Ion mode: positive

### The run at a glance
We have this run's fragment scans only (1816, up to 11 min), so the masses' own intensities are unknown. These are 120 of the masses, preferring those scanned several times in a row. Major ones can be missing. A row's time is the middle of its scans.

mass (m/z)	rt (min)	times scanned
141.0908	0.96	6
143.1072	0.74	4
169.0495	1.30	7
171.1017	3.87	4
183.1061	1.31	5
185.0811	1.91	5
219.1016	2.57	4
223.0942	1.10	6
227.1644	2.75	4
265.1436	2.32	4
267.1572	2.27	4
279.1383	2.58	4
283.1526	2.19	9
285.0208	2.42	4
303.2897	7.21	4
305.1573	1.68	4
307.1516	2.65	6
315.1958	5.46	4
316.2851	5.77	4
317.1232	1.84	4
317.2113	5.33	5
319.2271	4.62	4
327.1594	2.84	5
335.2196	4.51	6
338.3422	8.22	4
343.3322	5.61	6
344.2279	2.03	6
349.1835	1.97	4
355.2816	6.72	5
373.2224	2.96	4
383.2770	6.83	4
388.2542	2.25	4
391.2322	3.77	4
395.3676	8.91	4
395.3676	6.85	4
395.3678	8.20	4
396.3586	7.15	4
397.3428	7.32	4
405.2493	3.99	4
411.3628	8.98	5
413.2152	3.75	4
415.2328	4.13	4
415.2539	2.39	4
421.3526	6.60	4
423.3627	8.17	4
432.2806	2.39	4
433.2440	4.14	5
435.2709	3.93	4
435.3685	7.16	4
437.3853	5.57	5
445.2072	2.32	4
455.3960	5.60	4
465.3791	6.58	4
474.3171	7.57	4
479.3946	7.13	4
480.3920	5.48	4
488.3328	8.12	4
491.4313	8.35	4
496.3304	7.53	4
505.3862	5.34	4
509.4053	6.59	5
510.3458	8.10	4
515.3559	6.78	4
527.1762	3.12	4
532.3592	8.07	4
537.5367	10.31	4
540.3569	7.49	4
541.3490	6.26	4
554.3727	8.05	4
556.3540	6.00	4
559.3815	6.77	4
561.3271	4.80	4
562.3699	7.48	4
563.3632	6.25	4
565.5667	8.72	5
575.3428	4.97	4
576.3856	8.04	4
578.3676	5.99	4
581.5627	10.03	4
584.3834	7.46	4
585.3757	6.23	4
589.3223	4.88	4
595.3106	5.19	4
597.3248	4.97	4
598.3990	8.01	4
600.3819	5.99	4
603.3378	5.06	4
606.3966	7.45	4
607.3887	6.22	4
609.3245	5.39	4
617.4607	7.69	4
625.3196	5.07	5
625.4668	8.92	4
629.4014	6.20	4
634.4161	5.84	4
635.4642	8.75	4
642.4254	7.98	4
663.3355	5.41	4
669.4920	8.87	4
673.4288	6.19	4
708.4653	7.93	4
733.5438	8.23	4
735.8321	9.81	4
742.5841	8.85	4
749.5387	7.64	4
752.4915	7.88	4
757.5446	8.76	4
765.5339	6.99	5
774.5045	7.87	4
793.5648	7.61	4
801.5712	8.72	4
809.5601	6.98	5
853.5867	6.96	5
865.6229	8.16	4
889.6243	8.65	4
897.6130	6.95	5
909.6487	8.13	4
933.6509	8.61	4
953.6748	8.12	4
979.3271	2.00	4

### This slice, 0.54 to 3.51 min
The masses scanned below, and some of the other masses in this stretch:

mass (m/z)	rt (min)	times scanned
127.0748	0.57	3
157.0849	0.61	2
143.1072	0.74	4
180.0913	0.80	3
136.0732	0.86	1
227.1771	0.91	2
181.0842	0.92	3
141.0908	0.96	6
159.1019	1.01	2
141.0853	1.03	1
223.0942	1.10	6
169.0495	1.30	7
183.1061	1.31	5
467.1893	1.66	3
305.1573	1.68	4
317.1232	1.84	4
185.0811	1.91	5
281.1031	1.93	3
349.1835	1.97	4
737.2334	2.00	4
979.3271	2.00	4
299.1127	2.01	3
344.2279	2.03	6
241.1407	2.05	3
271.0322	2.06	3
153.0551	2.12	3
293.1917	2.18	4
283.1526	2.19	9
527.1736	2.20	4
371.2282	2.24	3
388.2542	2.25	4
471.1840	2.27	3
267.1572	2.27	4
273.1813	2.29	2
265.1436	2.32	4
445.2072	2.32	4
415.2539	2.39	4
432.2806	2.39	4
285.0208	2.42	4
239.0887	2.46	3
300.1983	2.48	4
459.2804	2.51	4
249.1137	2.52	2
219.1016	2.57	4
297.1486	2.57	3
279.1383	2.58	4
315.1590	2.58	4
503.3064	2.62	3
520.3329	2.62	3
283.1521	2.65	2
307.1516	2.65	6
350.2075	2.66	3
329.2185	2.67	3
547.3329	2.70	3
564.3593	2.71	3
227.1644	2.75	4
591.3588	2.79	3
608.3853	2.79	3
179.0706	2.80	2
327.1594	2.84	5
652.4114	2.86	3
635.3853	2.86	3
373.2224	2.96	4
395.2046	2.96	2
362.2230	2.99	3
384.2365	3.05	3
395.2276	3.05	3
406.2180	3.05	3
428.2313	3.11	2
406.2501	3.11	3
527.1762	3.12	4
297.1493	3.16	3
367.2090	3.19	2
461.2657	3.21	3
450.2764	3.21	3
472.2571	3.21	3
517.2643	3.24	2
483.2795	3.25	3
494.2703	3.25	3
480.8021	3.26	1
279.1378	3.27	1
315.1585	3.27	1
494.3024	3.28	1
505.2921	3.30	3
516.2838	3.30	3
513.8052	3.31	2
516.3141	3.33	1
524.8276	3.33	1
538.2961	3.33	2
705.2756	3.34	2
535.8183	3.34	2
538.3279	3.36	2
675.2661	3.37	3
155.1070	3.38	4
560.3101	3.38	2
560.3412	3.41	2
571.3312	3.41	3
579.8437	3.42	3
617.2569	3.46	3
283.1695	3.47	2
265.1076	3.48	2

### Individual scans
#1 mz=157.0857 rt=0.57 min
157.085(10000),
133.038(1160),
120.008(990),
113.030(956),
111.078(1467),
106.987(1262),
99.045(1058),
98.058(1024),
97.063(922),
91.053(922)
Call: Tentative composition C8H13O3+.

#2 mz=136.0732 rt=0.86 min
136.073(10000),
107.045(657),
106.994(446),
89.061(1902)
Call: The ion is C6H11NNaO+. This ion alone may not settle the call.

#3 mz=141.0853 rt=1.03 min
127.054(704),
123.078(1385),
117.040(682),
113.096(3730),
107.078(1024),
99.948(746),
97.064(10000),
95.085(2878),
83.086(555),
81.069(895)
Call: Not annotated.

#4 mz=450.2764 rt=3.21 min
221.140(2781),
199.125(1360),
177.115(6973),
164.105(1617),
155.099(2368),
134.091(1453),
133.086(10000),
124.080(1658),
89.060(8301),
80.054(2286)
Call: By mass alone: 133.086 C6H13O3+, 89.060 C4H9O2+. Often a marker: 133.086 (polyethylene glycol unit), 89.060 (polyethylene glycol unit); isomers are possible.

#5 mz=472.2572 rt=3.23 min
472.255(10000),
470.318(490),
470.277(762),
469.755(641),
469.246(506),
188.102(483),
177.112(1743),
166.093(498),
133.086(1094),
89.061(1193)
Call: By mass alone: 133.086 C6H13O3+. Often a marker: 133.086 (polyethylene glycol unit); isomers are possible.

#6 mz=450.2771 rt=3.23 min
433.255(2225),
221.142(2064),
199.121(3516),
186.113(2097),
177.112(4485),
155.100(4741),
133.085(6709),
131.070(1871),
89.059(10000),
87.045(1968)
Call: By mass alone: 89.059 C4H9O2+, 87.045 C4H7O2+. Often a marker: 89.059 (polyethylene glycol unit); isomers are possible.

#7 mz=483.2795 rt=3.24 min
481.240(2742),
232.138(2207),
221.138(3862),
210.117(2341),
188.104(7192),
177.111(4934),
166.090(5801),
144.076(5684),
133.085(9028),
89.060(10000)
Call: By mass alone: 89.060 C4H9O2+. Often a marker: 89.060 (polyethylene glycol unit); isomers are possible.

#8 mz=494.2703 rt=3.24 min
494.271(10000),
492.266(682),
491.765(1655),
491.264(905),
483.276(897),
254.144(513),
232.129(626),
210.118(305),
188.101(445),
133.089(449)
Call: Tentative composition C24H41NNaO8+. This ion alone may not settle the call.

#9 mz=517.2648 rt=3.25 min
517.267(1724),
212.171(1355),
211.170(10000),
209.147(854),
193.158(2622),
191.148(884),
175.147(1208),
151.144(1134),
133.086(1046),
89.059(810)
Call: Likely formula C25H40O11 ([M+H]+, ion C25H41O11+). Confidence 0.72.
Annotated peaks:
517.267 = precursor
211.170 = C13H23O2+
193.158 = C13H21O+
175.147 = C13H19+
133.086 = C6H13O3+
89.059 = C4H9O2+

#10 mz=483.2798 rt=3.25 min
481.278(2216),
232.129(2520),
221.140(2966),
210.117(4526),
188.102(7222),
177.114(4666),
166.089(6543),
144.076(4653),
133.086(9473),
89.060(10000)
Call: Tentative composition C22H43O11+. This ion alone may not settle the call. Much of the strong signal is not assigned to this ion.

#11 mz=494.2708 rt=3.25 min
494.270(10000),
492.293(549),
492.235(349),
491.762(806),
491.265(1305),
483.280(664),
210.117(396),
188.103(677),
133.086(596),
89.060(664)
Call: Tentative composition C24H41NNaO8+. This ion alone may not settle the call.

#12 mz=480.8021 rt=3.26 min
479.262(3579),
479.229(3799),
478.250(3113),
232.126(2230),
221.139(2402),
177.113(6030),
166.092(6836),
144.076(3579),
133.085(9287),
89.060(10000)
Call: By mass alone: 89.060 C4H9O2+. Often a marker: 89.060 (polyethylene glycol unit); isomers are possible.

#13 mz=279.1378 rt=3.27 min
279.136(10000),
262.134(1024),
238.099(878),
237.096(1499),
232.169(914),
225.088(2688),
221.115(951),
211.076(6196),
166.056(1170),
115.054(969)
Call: Neutral losses: C5H8 to 211.076. By mass alone: 115.054 C9H7+.

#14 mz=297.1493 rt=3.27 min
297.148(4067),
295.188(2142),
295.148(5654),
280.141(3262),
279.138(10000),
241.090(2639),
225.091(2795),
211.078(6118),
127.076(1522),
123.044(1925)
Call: Tentative composition C19H21O3+.

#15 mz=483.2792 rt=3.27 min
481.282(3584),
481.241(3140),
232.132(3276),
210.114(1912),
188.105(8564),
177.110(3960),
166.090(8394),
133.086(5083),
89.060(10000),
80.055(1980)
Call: By mass alone: 133.086 C6H13O3+, 89.060 C4H9O2+. Often a marker: 133.086 (polyethylene glycol unit), 89.060 (polyethylene glycol unit); isomers are possible.

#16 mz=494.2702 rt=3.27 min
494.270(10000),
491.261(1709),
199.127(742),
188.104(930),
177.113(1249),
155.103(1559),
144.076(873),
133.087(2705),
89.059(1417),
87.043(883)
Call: Tentative composition C24H41NNaO8+. This ion alone may not settle the call.

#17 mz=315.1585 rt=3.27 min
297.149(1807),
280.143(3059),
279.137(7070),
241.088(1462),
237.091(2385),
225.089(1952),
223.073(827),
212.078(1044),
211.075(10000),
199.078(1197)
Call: Likely formula C19H22O4 ([M+H]+, ion C19H23O4+). This scan alone may not settle the call. Confidence 0.73.
Annotated peaks:
297.149 = C19H21O3+ loss of H2O
279.137 = C19H19O2+ loss of 2 H2O
237.091 = C16H13O2+
211.075 = C14H11O2+

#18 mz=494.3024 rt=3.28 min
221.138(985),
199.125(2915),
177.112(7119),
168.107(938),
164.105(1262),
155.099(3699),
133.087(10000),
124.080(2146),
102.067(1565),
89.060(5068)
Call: By mass alone: 89.060 C4H9O2+. Often a marker: 89.060 (polyethylene glycol unit); isomers are possible.

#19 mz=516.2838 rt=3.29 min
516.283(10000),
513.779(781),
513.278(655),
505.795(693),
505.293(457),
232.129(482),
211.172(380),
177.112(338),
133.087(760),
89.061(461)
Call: Tentative composition C22H46NO10S+. This scan alone may not settle the call.

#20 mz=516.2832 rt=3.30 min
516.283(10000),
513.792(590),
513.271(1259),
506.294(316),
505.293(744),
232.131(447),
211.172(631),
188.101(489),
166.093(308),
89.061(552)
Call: Tentative composition C22H46NO10S+. This scan alone may not settle the call.

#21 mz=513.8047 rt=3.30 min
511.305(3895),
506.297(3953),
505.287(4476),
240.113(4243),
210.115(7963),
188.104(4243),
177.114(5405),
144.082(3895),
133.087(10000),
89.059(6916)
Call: By mass alone: 144.082 C10H10N+, 89.059 C4H9O2+. Often a marker: 89.059 (polyethylene glycol unit); isomers are possible.

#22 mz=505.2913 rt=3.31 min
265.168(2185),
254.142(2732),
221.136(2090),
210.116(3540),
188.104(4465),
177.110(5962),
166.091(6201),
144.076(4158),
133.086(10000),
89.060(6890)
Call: By mass alone: 133.086 C6H13O3+, 89.060 C4H9O2+. Often a marker: 133.086 (polyethylene glycol unit), 89.060 (polyethylene glycol unit); isomers are possible.

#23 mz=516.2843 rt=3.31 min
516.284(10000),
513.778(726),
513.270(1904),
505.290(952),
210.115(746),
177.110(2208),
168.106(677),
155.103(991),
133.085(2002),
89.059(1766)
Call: Tentative composition C22H46NO10S+. This scan alone may not settle the call.

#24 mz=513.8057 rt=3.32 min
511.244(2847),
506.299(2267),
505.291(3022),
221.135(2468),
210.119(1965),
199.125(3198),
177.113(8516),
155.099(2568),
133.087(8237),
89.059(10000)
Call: By mass alone: 133.087 C6H13O3+, 89.059 C4H9O2+. Often a marker: 133.087 (polyethylene glycol unit), 89.059 (polyethylene glycol unit); isomers are possible.

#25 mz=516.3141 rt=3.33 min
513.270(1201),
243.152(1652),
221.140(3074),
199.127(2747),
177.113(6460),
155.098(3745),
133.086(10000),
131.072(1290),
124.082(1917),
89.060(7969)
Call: Tentative composition C26H46NO9+. This scan alone may not settle the call. Confidence 0.75.
Annotated peaks:
221.140 = C13H19NO2+•
177.113 = C8H17O4+
133.086 = C6H13O3+
89.060 = C4H9O2+

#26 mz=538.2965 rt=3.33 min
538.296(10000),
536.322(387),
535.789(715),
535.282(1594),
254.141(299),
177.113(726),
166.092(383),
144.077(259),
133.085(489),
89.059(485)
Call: Tentative composition C26H45NNaO9+. This ion alone may not settle the call.

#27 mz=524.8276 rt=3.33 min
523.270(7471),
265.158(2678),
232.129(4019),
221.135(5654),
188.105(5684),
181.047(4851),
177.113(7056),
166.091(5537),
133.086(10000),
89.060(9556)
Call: By mass alone: 133.086 C6H13O3+, 89.060 C4H9O2+. Often a marker: 133.086 (polyethylene glycol unit), 89.060 (polyethylene glycol unit); isomers are possible.

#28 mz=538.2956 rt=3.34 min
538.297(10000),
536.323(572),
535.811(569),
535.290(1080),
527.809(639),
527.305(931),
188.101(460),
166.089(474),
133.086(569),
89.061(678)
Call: Tentative composition C26H45NNaO9+. This ion alone may not settle the call.

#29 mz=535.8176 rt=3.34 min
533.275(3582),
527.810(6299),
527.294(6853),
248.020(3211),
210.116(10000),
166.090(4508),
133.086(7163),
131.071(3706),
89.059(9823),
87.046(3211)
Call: By mass alone: 133.086 C6H13O3+, 131.071 C6H11O3+, 89.059 C4H9O2+. Often a marker: 133.086 (polyethylene glycol unit), 89.059 (polyethylene glycol unit); isomers are possible.

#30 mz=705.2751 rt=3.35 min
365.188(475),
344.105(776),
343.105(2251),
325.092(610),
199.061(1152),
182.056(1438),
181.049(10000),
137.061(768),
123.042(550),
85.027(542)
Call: Tentative composition C35H45O15+. This scan alone may not settle the call. Confidence 0.78.
Annotated peaks:
325.092 = C15H17O8+
199.061 = C9H11O5+
181.049 = C9H9O4+

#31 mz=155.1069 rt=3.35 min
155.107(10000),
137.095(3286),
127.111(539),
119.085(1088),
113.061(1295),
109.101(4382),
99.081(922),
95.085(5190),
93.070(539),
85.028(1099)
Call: Likely formula C9H14O2 ([M+H]+, ion C9H15O2+). Confidence 0.89.
Annotated peaks:
155.107 = precursor
137.095 = C9H13O+ loss of H2O
119.085 = C9H11+ loss of 2 H2O
109.101 = C8H13+ loss of CH2O2
99.081 = C6H11O+ loss of C3H4O
95.085 = C7H11+ loss of C2H4O2
93.070 = C7H9+ loss of C2H6O2
85.028 = C4H5O2+ loss of C5H10
Structure candidates for C9H14O2 [M+H]+, most likely first:
5-pent-1-enyloxolan-2-one, CCCC=CC1CCC(=O)O1 14%
5-(3-methylbut-1-enyl)oxolan-2-one, CC(C)C=CC1CCC(=O)O1 4%
not listed 82%

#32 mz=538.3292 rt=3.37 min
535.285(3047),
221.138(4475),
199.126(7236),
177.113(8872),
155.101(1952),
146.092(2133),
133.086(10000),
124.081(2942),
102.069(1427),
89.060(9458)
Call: By mass alone: 146.092 C5H12N3O2+, 89.060 C4H9O2+. Often a marker: 89.060 (polyethylene glycol unit); isomers are possible.

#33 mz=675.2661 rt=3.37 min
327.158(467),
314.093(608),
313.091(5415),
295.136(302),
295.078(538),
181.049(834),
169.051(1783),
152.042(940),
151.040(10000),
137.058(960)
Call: [M+H]+ of C34H42O14; a weak lead is COc1cc(CC(CO)C(CO)Cc2ccc(OC3OC(COC(=O)c4ccc(O)c(OC)c4)C(O)C(O)C3O)c(OC)c2)ccc1O or something close to it. Confidence 0.52.
Annotated peaks:
327.158 = C20H23O4+
313.091 = C14H17O8+
181.049 = C9H9O4+
169.051 = C8H9O4+
151.040 = C8H7O3+
Structure candidates for C34H42O14 [M+H]+, most likely first:
COc1cc(CC(CO)C(CO)Cc2ccc(OC3OC(COC(=O)c4ccc(O)c(OC)c4)C(O)C(O)C3O)c(OC)c2)ccc1O 41%
not listed 59%

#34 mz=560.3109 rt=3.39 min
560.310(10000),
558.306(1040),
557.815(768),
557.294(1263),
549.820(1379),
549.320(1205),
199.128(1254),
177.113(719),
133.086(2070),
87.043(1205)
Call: By mass alone: 133.086 C6H13O3+, 87.043 C4H7O2+. Often a marker: 133.086 (polyethylene glycol unit); isomers are possible.

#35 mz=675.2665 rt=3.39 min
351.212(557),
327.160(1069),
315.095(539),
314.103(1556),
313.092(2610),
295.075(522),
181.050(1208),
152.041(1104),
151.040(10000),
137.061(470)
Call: Tentative composition C34H43O14+. This scan alone may not settle the call. Confidence 0.85.
Annotated peaks:
351.212 = C27H27+
327.160 = C20H23O4+
313.092 = C14H17O8+
295.075 = C21H11O2+
181.050 = C9H9O4+
151.040 = C8H7O3+
Structure candidates for C34H42O14 [M+H]+, most likely first:
COc1cc(CC(CO)C(CO)Cc2ccc(OC3OC(COC(=O)c4ccc(O)c(OC)c4)C(O)C(O)C3O)c(OC)c2)ccc1O 15%
not listed 85%

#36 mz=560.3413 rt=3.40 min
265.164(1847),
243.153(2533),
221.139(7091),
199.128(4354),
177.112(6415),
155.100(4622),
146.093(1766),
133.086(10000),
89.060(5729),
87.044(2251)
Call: Tentative composition C28H50NO10+. This scan alone may not settle the call. Confidence 0.84.
Annotated peaks:
265.164 = C12H25O6+
221.139 = C10H21O5+
177.112 = C8H17O4+
133.086 = C6H13O3+
89.060 = C4H9O2+
87.044 = C4H7O2+

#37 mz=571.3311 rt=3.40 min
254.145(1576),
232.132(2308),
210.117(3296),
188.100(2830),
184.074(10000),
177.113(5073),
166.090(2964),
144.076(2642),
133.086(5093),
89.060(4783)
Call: By mass alone: 144.076 C5H10N3O2+, 133.086 C6H13O3+, 89.060 C4H9O2+. Often a marker: 133.086 (polyethylene glycol unit), 89.060 (polyethylene glycol unit); isomers are possible.

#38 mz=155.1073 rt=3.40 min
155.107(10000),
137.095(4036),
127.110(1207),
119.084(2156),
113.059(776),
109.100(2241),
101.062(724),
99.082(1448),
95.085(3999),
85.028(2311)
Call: Tentative composition C9H15O2+. This scan alone may not settle the call.

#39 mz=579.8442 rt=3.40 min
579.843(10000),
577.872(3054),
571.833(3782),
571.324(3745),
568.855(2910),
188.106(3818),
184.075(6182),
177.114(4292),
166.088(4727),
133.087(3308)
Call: No confident match or formula.

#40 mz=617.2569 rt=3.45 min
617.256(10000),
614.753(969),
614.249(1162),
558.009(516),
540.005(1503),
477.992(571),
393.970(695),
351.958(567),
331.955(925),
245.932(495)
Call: Tentative composition C30H42NaO12+. This scan alone may not settle the call.

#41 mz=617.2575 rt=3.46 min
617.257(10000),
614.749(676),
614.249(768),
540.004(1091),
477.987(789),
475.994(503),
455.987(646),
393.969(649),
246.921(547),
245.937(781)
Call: Tentative composition C30H42NaO12+. This scan alone may not settle the call.

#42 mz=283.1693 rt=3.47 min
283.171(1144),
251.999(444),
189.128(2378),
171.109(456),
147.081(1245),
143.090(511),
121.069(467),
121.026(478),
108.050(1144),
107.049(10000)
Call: The ion is C19H23O2+. This scan alone may not settle the call. Confidence 0.92.
Annotated peaks:
283.171 = precursor
189.128 = C13H17O+ loss of C6H6O
147.081 = C10H11O+
107.049 = C7H7O+

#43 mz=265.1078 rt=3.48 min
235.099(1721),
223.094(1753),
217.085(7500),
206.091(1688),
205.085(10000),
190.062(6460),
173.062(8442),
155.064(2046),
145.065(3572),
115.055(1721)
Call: The ion is C14H17O5+. This scan alone may not settle the call. Confidence 0.92.
Annotated peaks:
217.085 = C13H13O3+ loss of CH4O2
205.085 = C12H13O3+ loss of C2H4O2
190.062 = C11H10O3+•
145.065 = C10H9O+
115.055 = C9H7+

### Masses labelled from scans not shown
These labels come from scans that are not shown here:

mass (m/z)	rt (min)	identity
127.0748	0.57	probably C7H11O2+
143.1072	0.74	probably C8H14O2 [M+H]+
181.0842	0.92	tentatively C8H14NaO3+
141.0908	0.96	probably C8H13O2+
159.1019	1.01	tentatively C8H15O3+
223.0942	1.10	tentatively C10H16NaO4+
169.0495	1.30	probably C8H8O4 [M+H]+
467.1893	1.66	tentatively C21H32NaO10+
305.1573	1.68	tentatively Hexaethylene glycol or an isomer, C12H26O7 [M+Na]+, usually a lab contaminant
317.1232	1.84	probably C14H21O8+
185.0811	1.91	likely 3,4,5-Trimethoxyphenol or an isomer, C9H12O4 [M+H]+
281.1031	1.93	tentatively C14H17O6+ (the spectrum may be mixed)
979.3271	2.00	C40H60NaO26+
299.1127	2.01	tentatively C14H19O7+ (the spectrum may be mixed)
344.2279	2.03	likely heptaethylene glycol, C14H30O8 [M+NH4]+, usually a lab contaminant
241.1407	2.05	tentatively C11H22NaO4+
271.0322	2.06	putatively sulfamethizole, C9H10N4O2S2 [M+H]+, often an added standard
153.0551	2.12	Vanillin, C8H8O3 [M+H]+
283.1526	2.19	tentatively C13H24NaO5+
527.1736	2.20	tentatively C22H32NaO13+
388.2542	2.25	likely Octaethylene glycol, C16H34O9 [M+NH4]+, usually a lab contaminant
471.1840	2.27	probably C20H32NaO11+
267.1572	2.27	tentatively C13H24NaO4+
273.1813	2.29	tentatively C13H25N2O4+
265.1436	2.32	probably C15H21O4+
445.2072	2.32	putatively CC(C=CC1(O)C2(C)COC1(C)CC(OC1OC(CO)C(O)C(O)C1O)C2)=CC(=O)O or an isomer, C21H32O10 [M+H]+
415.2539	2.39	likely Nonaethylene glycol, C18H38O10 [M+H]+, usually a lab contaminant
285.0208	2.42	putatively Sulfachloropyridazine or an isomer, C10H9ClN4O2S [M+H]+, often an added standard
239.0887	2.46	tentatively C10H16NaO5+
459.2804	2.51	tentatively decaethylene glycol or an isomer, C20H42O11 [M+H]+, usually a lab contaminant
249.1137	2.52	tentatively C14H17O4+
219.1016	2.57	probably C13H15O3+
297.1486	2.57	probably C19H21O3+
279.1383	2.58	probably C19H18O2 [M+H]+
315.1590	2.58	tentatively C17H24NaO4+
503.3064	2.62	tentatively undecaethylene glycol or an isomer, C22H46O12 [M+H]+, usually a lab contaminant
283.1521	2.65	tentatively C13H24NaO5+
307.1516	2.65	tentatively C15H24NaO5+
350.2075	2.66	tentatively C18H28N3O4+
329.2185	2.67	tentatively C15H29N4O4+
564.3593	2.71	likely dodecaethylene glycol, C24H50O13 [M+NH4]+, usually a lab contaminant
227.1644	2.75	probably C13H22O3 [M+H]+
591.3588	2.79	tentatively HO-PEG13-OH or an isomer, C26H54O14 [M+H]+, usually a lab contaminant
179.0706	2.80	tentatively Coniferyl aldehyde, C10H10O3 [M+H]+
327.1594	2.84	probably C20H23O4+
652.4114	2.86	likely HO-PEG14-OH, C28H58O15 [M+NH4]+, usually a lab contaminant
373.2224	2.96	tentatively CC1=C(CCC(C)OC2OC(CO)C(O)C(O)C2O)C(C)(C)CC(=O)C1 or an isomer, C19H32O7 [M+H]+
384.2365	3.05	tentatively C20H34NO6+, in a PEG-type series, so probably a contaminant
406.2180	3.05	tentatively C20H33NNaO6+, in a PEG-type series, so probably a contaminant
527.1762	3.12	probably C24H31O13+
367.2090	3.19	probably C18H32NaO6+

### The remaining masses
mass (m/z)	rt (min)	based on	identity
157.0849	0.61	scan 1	tentatively C8H13O3+
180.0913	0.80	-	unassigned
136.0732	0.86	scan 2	probably C6H11NNaO+
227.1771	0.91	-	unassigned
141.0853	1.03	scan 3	unassigned
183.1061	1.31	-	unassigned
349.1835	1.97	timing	probably [M+Na]+ of the molecule that gives 344.2279 (likely heptaethylene glycol), usually a lab contaminant
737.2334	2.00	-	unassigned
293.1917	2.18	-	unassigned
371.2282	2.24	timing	probably [M+H]+ of the molecule that gives 388.2542 (likely Octaethylene glycol), usually a lab contaminant
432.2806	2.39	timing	probably [M+NH4]+ of the molecule that gives 415.2539 (likely Nonaethylene glycol), usually a lab contaminant
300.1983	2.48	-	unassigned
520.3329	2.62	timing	probably [M+NH4]+ of the molecule that gives 503.3064 (tentatively undecaethylene glycol or an isomer), usually a lab contaminant
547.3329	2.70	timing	probably [M+H]+ of the molecule that gives 564.3593 (likely dodecaethylene glycol), usually a lab contaminant
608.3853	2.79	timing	probably [M+NH4]+ of the molecule that gives 591.3588 (tentatively HO-PEG13-OH or an isomer), usually a lab contaminant
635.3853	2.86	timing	probably [M+H]+ of the molecule that gives 652.4114 (likely HO-PEG14-OH), usually a lab contaminant
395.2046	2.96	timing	probably [M+Na]+ of the molecule that gives 373.2224 (C19H32O7)
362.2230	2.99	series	likely a PEG-type polymer or detergent, one of a series 44.026 Da apart in neutral mass
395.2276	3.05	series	likely a PEG-type polymer or detergent, one of a series 44.026 Da apart in neutral mass
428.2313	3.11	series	likely a PEG-type polymer or detergent, one of a series 44.026 Da apart in neutral mass
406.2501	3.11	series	likely a PEG-type polymer or detergent, one of a series 44.026 Da apart in neutral mass
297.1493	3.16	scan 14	tentatively C19H21O3+
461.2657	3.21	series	likely a PEG-type polymer or detergent, one of a series 44.026 Da apart in neutral mass
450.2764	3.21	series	likely a PEG-type polymer or detergent, one of a series 44.026 Da apart in neutral mass
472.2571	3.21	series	likely a PEG-type polymer or detergent, one of a series 44.026 Da apart in neutral mass
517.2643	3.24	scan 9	probably C25H40O11 [M+H]+
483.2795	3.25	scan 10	tentatively C22H43O11+ (the spectrum may be mixed), in a PEG-type series, so probably a contaminant
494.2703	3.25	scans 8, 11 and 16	tentatively C24H41NNaO8+, in a PEG-type series, so probably a contaminant
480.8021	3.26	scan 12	unassigned
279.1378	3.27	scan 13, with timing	probably [M+H-2H2O]+ of the molecule that gives 315.1585 (C19H22O4)
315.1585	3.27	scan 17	probably C19H22O4 [M+H]+
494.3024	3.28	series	likely a PEG-type polymer or detergent, one of a series 44.026 Da apart in neutral mass
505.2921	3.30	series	likely a PEG-type polymer or detergent, one of a series 44.026 Da apart in neutral mass
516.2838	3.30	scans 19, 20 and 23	tentatively C22H46NO10S+, in a PEG-type series, so probably a contaminant
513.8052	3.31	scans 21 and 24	unassigned
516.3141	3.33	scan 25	tentatively C26H46NO9+, in a PEG-type series, so probably a contaminant
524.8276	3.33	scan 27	unassigned
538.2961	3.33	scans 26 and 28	tentatively C26H45NNaO9+, in a PEG-type series, so probably a contaminant
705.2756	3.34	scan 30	tentatively C35H45O15+
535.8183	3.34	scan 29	unassigned
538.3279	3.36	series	likely a PEG-type polymer or detergent, one of a series 44.026 Da apart in neutral mass
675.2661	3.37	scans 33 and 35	tentatively COc1cc(CC(CO)C(CO)Cc2ccc(OC3OC(COC(=O)c4ccc(O)c(OC)c4)C(O)C(O)C3O)c(OC)c2)ccc1O or an isomer, C34H42O14 [M+H]+
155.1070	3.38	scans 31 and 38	probably C9H14O2 [M+H]+
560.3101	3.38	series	likely a PEG-type polymer or detergent, one of a series 44.026 Da apart in neutral mass
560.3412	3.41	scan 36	tentatively C28H50NO10+, in a PEG-type series, so probably a contaminant
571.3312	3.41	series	likely a PEG-type polymer or detergent, one of a series 44.026 Da apart in neutral mass
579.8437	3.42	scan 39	unassigned
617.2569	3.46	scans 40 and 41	tentatively C30H42NaO12+
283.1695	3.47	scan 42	probably C19H23O2+
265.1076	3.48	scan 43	probably C14H17O5+

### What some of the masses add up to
- At 2.03 min, 2 masses probably come from one molecule, likely heptaethylene glycol (C14H30O8), usually a lab contaminant: 344.2279 [M+NH4]+ and 349.1835 [M+Na]+.
- At 2.25 min, 2 masses probably come from one molecule, likely Octaethylene glycol (C16H34O9), usually a lab contaminant: 388.2542 [M+NH4]+ and 371.2282 [M+H]+.
- At 2.39 min, 2 masses probably come from one molecule, likely Nonaethylene glycol (C18H38O10), usually a lab contaminant: 415.2539 [M+H]+ and 432.2806 [M+NH4]+.
- At 2.62 min, 2 masses probably come from one molecule, tentatively undecaethylene glycol or an isomer (C22H46O12), usually a lab contaminant: 503.3064 [M+H]+ and 520.3329 [M+NH4]+.
- At 2.71 min, 2 masses probably come from one molecule, likely dodecaethylene glycol (C24H50O13), usually a lab contaminant: 564.3593 [M+NH4]+ and 547.3329 [M+H]+.
- At 2.79 min, 2 masses probably come from one molecule, tentatively HO-PEG13-OH or an isomer (C26H54O14), usually a lab contaminant: 591.3588 [M+H]+ and 608.3853 [M+NH4]+.
- At 2.86 min, 2 masses probably come from one molecule, likely HO-PEG14-OH (C28H58O15), usually a lab contaminant: 652.4114 [M+NH4]+ and 635.3853 [M+H]+.
- At 2.96 min, 2 masses probably come from one molecule, tentatively CC1=C(CCC(C)OC2OC(CO)C(O)C(O)C2O)C(C)(C)CC(=O)C1 or an isomer (C19H32O7): 373.2224 [M+H]+ and 395.2046 [M+Na]+.
- At 3.27 min, 2 masses probably come from one molecule, C19H22O4: 315.1585 [M+H]+ and 279.1378 [M+H-2H2O]+.